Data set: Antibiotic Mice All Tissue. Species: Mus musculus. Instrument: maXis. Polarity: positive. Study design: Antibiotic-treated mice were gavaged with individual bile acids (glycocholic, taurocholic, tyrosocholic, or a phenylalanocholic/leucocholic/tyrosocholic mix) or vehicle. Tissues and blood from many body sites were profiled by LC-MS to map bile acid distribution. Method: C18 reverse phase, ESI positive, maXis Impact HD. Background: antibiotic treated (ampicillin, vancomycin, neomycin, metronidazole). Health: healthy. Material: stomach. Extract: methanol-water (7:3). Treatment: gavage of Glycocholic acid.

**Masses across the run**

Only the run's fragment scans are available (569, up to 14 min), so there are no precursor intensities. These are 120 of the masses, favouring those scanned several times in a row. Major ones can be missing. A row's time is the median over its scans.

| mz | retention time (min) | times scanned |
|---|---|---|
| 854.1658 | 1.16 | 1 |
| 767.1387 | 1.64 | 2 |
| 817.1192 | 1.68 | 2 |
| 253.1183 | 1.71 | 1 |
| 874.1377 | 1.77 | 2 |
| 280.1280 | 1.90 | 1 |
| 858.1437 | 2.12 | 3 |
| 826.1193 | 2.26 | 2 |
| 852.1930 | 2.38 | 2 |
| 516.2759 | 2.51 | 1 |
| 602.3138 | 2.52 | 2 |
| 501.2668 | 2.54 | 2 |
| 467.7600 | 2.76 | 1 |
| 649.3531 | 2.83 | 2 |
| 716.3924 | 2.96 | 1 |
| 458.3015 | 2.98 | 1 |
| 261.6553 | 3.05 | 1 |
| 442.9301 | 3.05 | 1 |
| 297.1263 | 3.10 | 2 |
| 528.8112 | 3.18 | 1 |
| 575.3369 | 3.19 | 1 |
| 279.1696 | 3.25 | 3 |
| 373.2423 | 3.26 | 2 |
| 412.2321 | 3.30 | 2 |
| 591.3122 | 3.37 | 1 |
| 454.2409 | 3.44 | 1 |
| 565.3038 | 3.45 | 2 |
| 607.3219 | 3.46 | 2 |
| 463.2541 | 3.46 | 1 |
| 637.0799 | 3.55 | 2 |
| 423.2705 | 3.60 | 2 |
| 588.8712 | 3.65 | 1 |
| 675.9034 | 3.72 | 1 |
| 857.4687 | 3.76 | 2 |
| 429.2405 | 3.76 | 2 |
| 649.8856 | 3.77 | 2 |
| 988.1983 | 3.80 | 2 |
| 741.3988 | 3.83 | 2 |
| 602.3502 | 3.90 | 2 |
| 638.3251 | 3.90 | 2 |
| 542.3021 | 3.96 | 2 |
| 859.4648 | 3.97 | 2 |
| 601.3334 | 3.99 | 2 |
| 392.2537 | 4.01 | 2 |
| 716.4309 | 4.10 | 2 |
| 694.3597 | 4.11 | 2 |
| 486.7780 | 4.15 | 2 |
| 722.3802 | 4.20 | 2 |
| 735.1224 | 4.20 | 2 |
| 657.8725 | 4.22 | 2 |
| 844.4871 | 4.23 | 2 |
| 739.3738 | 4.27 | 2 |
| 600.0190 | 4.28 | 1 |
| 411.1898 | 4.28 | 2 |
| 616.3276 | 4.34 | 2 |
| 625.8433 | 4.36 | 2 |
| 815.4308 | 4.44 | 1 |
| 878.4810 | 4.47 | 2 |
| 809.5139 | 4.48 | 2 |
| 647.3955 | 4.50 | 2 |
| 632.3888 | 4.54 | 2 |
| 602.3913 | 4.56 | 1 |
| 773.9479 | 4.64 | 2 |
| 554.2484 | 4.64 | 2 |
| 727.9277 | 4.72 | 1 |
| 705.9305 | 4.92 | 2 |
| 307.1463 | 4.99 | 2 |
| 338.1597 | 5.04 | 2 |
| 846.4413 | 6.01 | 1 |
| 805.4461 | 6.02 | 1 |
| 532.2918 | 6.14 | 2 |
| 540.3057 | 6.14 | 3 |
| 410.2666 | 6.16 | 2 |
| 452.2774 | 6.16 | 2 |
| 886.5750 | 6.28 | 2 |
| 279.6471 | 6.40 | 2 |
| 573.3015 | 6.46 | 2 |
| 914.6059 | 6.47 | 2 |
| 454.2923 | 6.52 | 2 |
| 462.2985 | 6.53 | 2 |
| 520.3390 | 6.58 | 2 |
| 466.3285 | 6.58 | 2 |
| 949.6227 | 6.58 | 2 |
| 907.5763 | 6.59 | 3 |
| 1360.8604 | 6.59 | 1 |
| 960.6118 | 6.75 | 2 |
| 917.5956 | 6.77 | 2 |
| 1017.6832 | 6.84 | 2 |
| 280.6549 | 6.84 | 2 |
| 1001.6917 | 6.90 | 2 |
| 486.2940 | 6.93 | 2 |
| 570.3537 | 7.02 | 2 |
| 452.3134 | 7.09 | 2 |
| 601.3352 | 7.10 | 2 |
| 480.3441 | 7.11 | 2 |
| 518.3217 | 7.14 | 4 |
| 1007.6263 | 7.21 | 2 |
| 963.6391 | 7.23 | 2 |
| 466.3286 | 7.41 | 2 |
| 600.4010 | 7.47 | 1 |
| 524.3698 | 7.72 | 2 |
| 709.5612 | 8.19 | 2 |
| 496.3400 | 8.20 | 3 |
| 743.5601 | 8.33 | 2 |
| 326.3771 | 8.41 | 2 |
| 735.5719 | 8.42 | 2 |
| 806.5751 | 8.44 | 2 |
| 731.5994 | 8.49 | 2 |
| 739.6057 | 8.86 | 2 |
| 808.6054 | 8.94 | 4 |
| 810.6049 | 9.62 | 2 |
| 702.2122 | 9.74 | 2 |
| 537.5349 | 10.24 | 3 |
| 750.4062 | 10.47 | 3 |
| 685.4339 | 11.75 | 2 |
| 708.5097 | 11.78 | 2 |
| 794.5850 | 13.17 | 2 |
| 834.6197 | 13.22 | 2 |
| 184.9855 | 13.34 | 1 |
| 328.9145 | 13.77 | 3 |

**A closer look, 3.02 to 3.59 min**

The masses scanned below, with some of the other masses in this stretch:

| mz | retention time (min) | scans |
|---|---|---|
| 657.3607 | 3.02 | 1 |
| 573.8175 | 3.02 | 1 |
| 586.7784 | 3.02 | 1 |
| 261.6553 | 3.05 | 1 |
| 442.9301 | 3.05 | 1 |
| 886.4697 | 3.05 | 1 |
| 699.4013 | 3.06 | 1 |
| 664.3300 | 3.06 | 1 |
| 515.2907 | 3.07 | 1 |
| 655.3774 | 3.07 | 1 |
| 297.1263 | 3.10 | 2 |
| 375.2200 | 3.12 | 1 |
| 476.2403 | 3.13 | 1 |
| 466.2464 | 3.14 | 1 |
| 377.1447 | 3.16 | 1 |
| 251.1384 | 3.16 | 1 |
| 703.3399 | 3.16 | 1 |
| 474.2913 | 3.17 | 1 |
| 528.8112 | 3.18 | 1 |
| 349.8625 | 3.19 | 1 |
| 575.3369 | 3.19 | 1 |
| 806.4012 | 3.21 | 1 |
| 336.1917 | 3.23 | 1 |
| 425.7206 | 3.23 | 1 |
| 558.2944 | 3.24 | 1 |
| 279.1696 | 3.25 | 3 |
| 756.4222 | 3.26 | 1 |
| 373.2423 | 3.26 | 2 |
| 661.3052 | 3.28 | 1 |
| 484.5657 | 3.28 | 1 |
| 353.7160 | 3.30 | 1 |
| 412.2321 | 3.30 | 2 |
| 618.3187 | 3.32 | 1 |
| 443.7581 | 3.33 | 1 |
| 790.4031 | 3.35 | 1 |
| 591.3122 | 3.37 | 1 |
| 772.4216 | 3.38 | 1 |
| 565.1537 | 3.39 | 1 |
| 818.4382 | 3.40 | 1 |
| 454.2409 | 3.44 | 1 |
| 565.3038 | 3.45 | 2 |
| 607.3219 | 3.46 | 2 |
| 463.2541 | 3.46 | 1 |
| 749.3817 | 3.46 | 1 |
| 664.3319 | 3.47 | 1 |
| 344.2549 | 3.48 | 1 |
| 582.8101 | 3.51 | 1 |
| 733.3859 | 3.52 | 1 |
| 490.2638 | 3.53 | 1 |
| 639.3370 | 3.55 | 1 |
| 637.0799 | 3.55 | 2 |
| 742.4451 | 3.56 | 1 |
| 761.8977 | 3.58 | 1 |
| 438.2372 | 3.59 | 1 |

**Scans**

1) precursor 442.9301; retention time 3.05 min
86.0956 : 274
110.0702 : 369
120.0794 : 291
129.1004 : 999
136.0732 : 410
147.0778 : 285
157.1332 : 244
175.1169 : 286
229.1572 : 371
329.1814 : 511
Low-mass fragments fit 86.0956 C5H12N+. Possible markers: 86.0956 (leucine or isoleucine immonium). No formula scored well. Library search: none.

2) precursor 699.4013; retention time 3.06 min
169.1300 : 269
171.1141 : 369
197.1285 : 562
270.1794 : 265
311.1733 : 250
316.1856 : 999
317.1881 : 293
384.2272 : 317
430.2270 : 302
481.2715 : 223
Ion C31H55N8O10+, likely [M+H]+ of C31H54N8O10; structure open.
Peak assignments: 197.1285: C10H17N2O2+; 270.1794: C13H24N3O3+; 384.2272: C22H30N3O3+

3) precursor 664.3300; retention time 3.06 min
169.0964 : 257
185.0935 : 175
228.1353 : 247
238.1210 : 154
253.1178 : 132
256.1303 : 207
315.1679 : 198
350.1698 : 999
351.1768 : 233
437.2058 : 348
Ion C30H46N7O10+, likely [M+H]+ of C30H45N7O10; structure open.
Peak assignments: 169.0964: C8H13N2O2+; 185.0935: C11H11N3+•; 238.1210: C16H16NO+; 315.1679: C18H23N2O3+; 437.2058: C25H29N2O5+

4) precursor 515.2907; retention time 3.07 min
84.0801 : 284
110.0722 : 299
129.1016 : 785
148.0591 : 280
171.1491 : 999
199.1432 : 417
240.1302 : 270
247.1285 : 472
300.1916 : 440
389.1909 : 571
Low-mass fragments fit 84.0801 C5H10N+. Possible markers: 84.0801 (lysine or pipecolate immonium). No formula scored well. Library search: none.

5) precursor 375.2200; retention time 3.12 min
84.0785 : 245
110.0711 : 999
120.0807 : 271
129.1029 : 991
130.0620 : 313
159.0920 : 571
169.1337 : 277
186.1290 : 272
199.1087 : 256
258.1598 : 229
Low-mass fragments fit 169.1337 C9H17N2O+, 129.1029 C6H13N2O+, 120.0807 C8H10N+. Possible markers: 120.0807 (phenylalanine immonium). No formula scored well. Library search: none.

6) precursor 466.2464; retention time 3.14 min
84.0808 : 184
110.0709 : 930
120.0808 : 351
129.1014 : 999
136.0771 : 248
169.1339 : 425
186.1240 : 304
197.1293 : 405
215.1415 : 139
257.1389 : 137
Low-mass fragments fit 169.1339 C9H17N2O+, 120.0808 C8H10N+, 84.0808 C5H10N+. Possible markers: 120.0808 (phenylalanine immonium), 84.0808 (lysine or pipecolate immonium). No formula scored well. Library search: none.

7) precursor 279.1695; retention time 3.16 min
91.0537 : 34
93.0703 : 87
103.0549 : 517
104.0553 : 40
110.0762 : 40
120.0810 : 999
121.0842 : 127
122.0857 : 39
Tentatively 2-[[(2S)-2-amino-3-phenylpropanoyl]amino]hexanoic acid, CCCCC(NC(=O)C(N)Cc1ccccc1)C(=O)O or a related isomer (C15H22N2O3, [M+H]+). Likely class: Carboxylic acids and derivatives.
Peak assignments: 93.0703: C7H9+; 103.0549: C8H7+; 120.0810: C8H10N+

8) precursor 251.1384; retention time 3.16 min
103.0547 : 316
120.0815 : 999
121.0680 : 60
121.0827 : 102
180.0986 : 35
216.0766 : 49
Ion formula probably C13H19N2O3+. The call may need more than this one scan.
Structure candidates for C13H18N2O3 [M+H]+, most likely first: 2-amino-6-(phenylformamido)hexanoic acid, NC(CCCCNC(=O)c1ccccc1)C(=O)O (0.53); none of these (0.47)
Peak assignments: 103.0547: C8H7+; 120.0815: C8H10N+

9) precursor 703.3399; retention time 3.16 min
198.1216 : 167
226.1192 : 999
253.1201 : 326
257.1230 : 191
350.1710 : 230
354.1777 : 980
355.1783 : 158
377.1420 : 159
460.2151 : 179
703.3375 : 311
Ion C32H47N8O10+, likely [M+H]+ of C32H46N8O10; structure open.
Structure candidates for C32H46N8O10 [M+H]+, most likely first: NC(=O)CCC(NC(=O)C1CCCN1)C(=O)NC(CCC(N)=O)C(=O)N1CCCC1C(=O)NC(CO)C(=O)NC(Cc1ccccc1)C(=O)O (in silico) (0.13); none of these (0.87)

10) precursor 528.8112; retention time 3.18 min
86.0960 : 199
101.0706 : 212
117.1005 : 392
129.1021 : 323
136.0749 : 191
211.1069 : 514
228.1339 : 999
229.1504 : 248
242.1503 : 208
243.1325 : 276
Low-mass fragments fit 101.0706 C4H9N2O+, 86.0960 C5H12N+. Possible markers: 86.0960 (leucine or isoleucine immonium). No formula scored well. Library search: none.

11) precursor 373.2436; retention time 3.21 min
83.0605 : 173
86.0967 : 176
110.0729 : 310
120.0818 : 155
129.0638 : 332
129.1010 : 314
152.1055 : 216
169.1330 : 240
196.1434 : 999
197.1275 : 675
Ion C17H33N4O5+, likely [M+H]+ of C17H32N4O5; structure open. A better scan would help confirm this.
Peak assignments: 83.0605: C4H7N2+; 86.0967: C5H12N+; 129.1010: C6H13N2O+; 152.1055: C9H14NO+; 169.1330: C9H17N2O+; 196.1434: C10H18N3O+; 197.1275: C10H17N2O2+

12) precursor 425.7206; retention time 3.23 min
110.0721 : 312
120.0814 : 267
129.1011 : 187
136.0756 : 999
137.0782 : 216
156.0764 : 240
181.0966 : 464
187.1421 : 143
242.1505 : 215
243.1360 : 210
Low-mass fragments fit 120.0814 C8H10N+. Possible markers: 120.0814 (phenylalanine immonium). No formula scored well. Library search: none.

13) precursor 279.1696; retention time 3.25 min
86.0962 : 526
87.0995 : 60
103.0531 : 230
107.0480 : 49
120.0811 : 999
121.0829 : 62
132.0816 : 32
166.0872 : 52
Tentatively H-Phe-Leu-OH, CC(C)CC(NC(=O)C(N)Cc1ccccc1)C(=O)O or a related isomer (C15H22N2O3, [M+H]+).
Peak assignments: 86.0962: C5H12N+; 103.0531: C8H7+; 107.0480: C7H7O+; 120.0811: C8H10N+

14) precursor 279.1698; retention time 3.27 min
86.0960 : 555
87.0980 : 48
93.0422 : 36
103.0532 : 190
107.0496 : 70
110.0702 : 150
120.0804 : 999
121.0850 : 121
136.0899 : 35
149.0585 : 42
Tentatively H-Phe-Leu-OH, CC(C)CC(NC(=O)C(N)Cc1ccccc1)C(=O)O or a related isomer (C15H22N2O3, [M+H]+).
Peak assignments: 86.0960: C5H12N+; 103.0532: C8H7+; 107.0496: C7H7O+; 120.0804: C8H10N+; 149.0585: C9H9O2+

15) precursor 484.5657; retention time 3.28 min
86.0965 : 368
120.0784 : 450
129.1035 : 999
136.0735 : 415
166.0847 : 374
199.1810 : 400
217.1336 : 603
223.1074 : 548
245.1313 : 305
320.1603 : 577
Low-mass fragments fit 86.0965 C5H12N+. Possible markers: 86.0965 (leucine or isoleucine immonium). No formula scored well. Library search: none.

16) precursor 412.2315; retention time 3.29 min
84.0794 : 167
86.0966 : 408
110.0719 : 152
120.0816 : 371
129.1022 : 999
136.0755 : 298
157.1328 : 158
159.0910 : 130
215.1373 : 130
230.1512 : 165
Low-mass fragments fit 159.0910 C10H11N2+, 86.0966 C5H12N+, 84.0794 C5H10N+. Possible markers: 86.0966 (leucine or isoleucine immonium), 84.0794 (lysine or pipecolate immonium). No formula scored well. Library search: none.

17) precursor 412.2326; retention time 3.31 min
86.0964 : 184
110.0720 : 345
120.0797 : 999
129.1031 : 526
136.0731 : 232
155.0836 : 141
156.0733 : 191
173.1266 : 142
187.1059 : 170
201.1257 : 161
Low-mass fragments fit 86.0964 C5H12N+. Possible markers: 86.0964 (leucine or isoleucine immonium). No formula scored well. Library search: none.

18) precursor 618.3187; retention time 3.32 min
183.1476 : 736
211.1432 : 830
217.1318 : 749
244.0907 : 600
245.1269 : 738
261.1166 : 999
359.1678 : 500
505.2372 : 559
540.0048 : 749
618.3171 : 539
Ion C29H44N7O8+, likely [M+H]+ of C29H43N7O8; structure open.
Structure candidates for C29H43N7O8 [M+H]+, most likely first: CCC(C)C(N)C(=O)N1CCCC1C(=O)NC(Cc1ccccc1)C(=O)NC(CC(N)=O)C(=O)NC(CCC(N)=O)C(=O)O (in silico) (0.11); none of these (0.89)
Peak assignments: 183.1476: C10H19N2O+; 211.1432: C11H19N2O2+; 217.1318: C13H17N2O+; 245.1269: C14H17N2O2+; 505.2372: C23H33N6O7+; 618.3171: C29H44N7O8+ (precursor)

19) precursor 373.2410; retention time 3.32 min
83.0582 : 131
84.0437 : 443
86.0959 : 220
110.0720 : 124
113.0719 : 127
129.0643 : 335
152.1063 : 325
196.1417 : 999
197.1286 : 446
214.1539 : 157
The ion is C17H33N4O5+.
Peak assignments: 84.0437: C4H6NO+; 86.0959: C5H12N+; 129.0643: C5H9N2O2+; 152.1063: C9H14NO+; 197.1286: C10H17N2O2+; 214.1539: C10H20N3O2+

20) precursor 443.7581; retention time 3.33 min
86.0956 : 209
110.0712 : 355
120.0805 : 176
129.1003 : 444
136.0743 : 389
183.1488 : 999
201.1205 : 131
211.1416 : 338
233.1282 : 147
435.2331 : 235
Low-mass fragments fit 120.0805 C8H10N+, 86.0956 C5H12N+. Possible markers: 120.0805 (phenylalanine immonium), 86.0956 (leucine or isoleucine immonium). No formula scored well. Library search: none.

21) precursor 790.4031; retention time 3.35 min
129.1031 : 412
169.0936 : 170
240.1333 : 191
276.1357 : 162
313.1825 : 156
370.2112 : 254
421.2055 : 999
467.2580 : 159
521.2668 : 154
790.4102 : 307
No formula scored well. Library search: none.

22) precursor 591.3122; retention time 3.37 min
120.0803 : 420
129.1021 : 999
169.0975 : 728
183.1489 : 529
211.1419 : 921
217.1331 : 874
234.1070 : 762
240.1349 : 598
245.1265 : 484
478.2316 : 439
Ion formula probably C28H43N6O8+.
Peak assignments: 120.0803: C8H10N+; 129.1021: C6H13N2O+; 169.0975: C8H13N2O2+; 183.1489: C10H19N2O+; 217.1331: C13H17N2O+; 234.1070: C8H16N3O5+; 245.1265: C14H17N2O2+; 478.2316: C27H32N3O5+

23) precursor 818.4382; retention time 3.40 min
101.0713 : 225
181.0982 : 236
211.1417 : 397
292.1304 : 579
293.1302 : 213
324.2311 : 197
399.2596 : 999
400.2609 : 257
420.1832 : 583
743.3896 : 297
Ion C38H60N9O11+, likely [M+H]+ of C38H59N9O11; structure open.
Peak assignments: 101.0713: C4H9N2O+; 324.2311: C22H30NO+; 743.3896: C37H55N6O10+ (loss of CH5N3O)

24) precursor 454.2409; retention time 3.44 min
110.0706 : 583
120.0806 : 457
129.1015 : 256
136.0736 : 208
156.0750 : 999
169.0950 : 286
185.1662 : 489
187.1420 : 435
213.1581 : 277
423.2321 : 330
Low-mass fragments fit 120.0806 C8H10N+. Possible markers: 120.0806 (phenylalanine immonium). No formula scored well. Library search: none.

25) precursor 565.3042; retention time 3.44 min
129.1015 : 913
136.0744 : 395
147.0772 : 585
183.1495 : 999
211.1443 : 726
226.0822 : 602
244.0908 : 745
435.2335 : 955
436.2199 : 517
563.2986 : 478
No formula scored well. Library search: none.

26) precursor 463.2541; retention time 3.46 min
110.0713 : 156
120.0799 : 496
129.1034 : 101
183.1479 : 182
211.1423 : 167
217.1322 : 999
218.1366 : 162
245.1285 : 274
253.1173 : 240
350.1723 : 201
Ion C23H35N4O6+, likely [M+H]+ of C23H34N4O6; structure open. Likely class: Polypeptides.
Structure candidates for C23H34N4O6 [M+H]+, most likely first: CC(C)CC(N)C(=O)N1CCCC1C(=O)NC(Cc1ccccc1)C(=O)NC(CO)C(=O)O (in silico) (0.11); CCC(C)C(N)C(=O)N1CCCC1C(=O)NC(Cc1ccccc1)C(=O)NC(CO)C(=O)O (in silico) (0.07); CCC(C)C(NC(=O)C1CCCN1C(=O)C(N)Cc1ccccc1)C(=O)NC(CO)C(=O)O (0.03); none of these (0.79)
Peak assignments: 110.0713: C5H8N3+; 120.0799: C8H10N+; 183.1479: C10H19N2O+; 211.1423: C11H19N2O2+; 217.1322: C13H17N2O+; 245.1285: C14H17N2O2+; 253.1173: C12H17N2O4+

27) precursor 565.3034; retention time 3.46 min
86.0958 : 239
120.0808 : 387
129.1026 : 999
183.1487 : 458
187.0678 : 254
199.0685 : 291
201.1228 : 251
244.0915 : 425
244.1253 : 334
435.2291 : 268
Low-mass fragments fit 129.1026 C6H13N2O+, 120.0808 C8H10N+, 86.0958 C5H12N+. Possible markers: 120.0808 (phenylalanine immonium), 86.0958 (leucine or isoleucine immonium). No formula scored well. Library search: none.

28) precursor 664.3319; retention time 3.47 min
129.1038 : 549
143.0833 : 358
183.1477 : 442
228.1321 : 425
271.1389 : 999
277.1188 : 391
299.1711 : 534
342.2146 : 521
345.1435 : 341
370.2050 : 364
No formula scored well. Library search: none.

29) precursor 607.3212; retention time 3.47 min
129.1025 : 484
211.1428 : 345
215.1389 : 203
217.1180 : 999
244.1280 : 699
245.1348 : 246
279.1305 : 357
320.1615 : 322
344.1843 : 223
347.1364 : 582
Low-mass fragments fit 129.1025 C6H13N2O+. No formula scored well. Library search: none.

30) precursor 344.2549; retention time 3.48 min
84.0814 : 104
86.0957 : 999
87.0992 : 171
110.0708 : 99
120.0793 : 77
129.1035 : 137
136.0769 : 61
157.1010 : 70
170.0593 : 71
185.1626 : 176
Low-mass fragments fit 86.0957 C5H12N+, 84.0814 C5H10N+. Possible markers: 86.0957 (leucine or isoleucine immonium). No formula scored well. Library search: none.

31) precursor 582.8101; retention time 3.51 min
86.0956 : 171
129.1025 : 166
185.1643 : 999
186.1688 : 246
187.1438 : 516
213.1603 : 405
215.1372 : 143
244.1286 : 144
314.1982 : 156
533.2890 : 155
Low-mass fragments fit 129.1025 C6H13N2O+, 86.0956 C5H12N+. Possible markers: 86.0956 (leucine or isoleucine immonium). No formula scored well. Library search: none.

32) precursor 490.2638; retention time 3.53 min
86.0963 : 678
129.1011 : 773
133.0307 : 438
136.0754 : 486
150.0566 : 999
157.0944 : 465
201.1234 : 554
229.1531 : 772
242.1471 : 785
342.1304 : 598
Low-mass fragments fit 86.0963 C5H12N+. Possible markers: 86.0963 (leucine or isoleucine immonium). No formula scored well. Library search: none.

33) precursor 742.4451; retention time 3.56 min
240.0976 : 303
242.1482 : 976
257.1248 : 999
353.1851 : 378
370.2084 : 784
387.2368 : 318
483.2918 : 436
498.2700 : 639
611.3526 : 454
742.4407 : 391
Ion C33H60N9O10+, likely [M+H]+ of C33H59N9O10; structure open.
Peak assignments: 242.1482: C11H20N3O3+; 353.1851: C21H25N2O3+; 498.2700: C25H40NO9+; 742.4407: C33H60N9O10+ (precursor)

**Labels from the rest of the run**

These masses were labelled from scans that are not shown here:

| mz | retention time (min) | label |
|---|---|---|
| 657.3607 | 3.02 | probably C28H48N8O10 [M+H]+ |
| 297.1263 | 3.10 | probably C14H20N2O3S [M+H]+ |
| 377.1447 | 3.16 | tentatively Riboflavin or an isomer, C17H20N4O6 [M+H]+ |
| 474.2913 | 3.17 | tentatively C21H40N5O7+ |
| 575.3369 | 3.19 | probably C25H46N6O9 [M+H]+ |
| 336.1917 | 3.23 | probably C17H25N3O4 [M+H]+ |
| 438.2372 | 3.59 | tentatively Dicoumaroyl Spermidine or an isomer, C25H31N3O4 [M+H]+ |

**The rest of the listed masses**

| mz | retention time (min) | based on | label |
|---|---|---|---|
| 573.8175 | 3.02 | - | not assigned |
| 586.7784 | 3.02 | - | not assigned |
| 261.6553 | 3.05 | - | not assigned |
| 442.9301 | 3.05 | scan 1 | not assigned |
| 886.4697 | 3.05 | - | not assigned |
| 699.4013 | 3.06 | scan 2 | probably C31H54N8O10 [M+H]+ |
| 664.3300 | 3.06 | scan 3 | probably C30H45N7O10 [M+H]+ |
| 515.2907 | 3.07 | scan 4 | not assigned |
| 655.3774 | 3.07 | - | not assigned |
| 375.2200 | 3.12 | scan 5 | not assigned |
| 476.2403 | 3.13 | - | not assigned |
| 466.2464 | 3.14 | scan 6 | not assigned |
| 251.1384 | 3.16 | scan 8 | tentatively C13H19N2O3+ |
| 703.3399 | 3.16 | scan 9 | probably C32H46N8O10 [M+H]+ |
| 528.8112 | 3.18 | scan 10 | not assigned |
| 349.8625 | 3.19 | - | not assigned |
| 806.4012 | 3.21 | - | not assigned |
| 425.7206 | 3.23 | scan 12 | not assigned |
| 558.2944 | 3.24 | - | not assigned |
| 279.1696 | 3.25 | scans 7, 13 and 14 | tentatively 2-[[(2S)-2-amino-3-phenylpropanoyl]amino]hexanoic acid or an isomer, C15H22N2O3 [M+H]+ |
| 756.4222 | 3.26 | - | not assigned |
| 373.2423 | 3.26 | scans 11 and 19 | probably C17H32N4O5 [M+H]+ |
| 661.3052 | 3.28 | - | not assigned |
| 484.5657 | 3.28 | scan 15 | not assigned |
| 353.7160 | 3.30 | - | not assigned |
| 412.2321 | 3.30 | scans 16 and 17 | not assigned |
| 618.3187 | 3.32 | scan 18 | probably C29H43N7O8 [M+H]+ |
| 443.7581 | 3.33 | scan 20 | not assigned |
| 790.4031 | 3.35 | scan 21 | not assigned |
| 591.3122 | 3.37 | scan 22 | tentatively C28H43N6O8+ |
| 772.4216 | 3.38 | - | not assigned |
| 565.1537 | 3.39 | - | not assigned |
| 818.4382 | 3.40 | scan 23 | probably C38H59N9O11 [M+H]+ |
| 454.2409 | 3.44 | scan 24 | not assigned |
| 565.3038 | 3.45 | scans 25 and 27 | not assigned |
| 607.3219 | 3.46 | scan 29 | not assigned |
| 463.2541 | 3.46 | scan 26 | probably C23H34N4O6 [M+H]+ |
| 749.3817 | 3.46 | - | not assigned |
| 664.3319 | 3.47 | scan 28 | not assigned |
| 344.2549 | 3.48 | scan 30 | not assigned |
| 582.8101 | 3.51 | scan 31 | not assigned |
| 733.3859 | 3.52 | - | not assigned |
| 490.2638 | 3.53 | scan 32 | not assigned |
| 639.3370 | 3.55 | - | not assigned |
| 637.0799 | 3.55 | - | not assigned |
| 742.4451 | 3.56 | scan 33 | probably C33H59N9O10 [M+H]+ |
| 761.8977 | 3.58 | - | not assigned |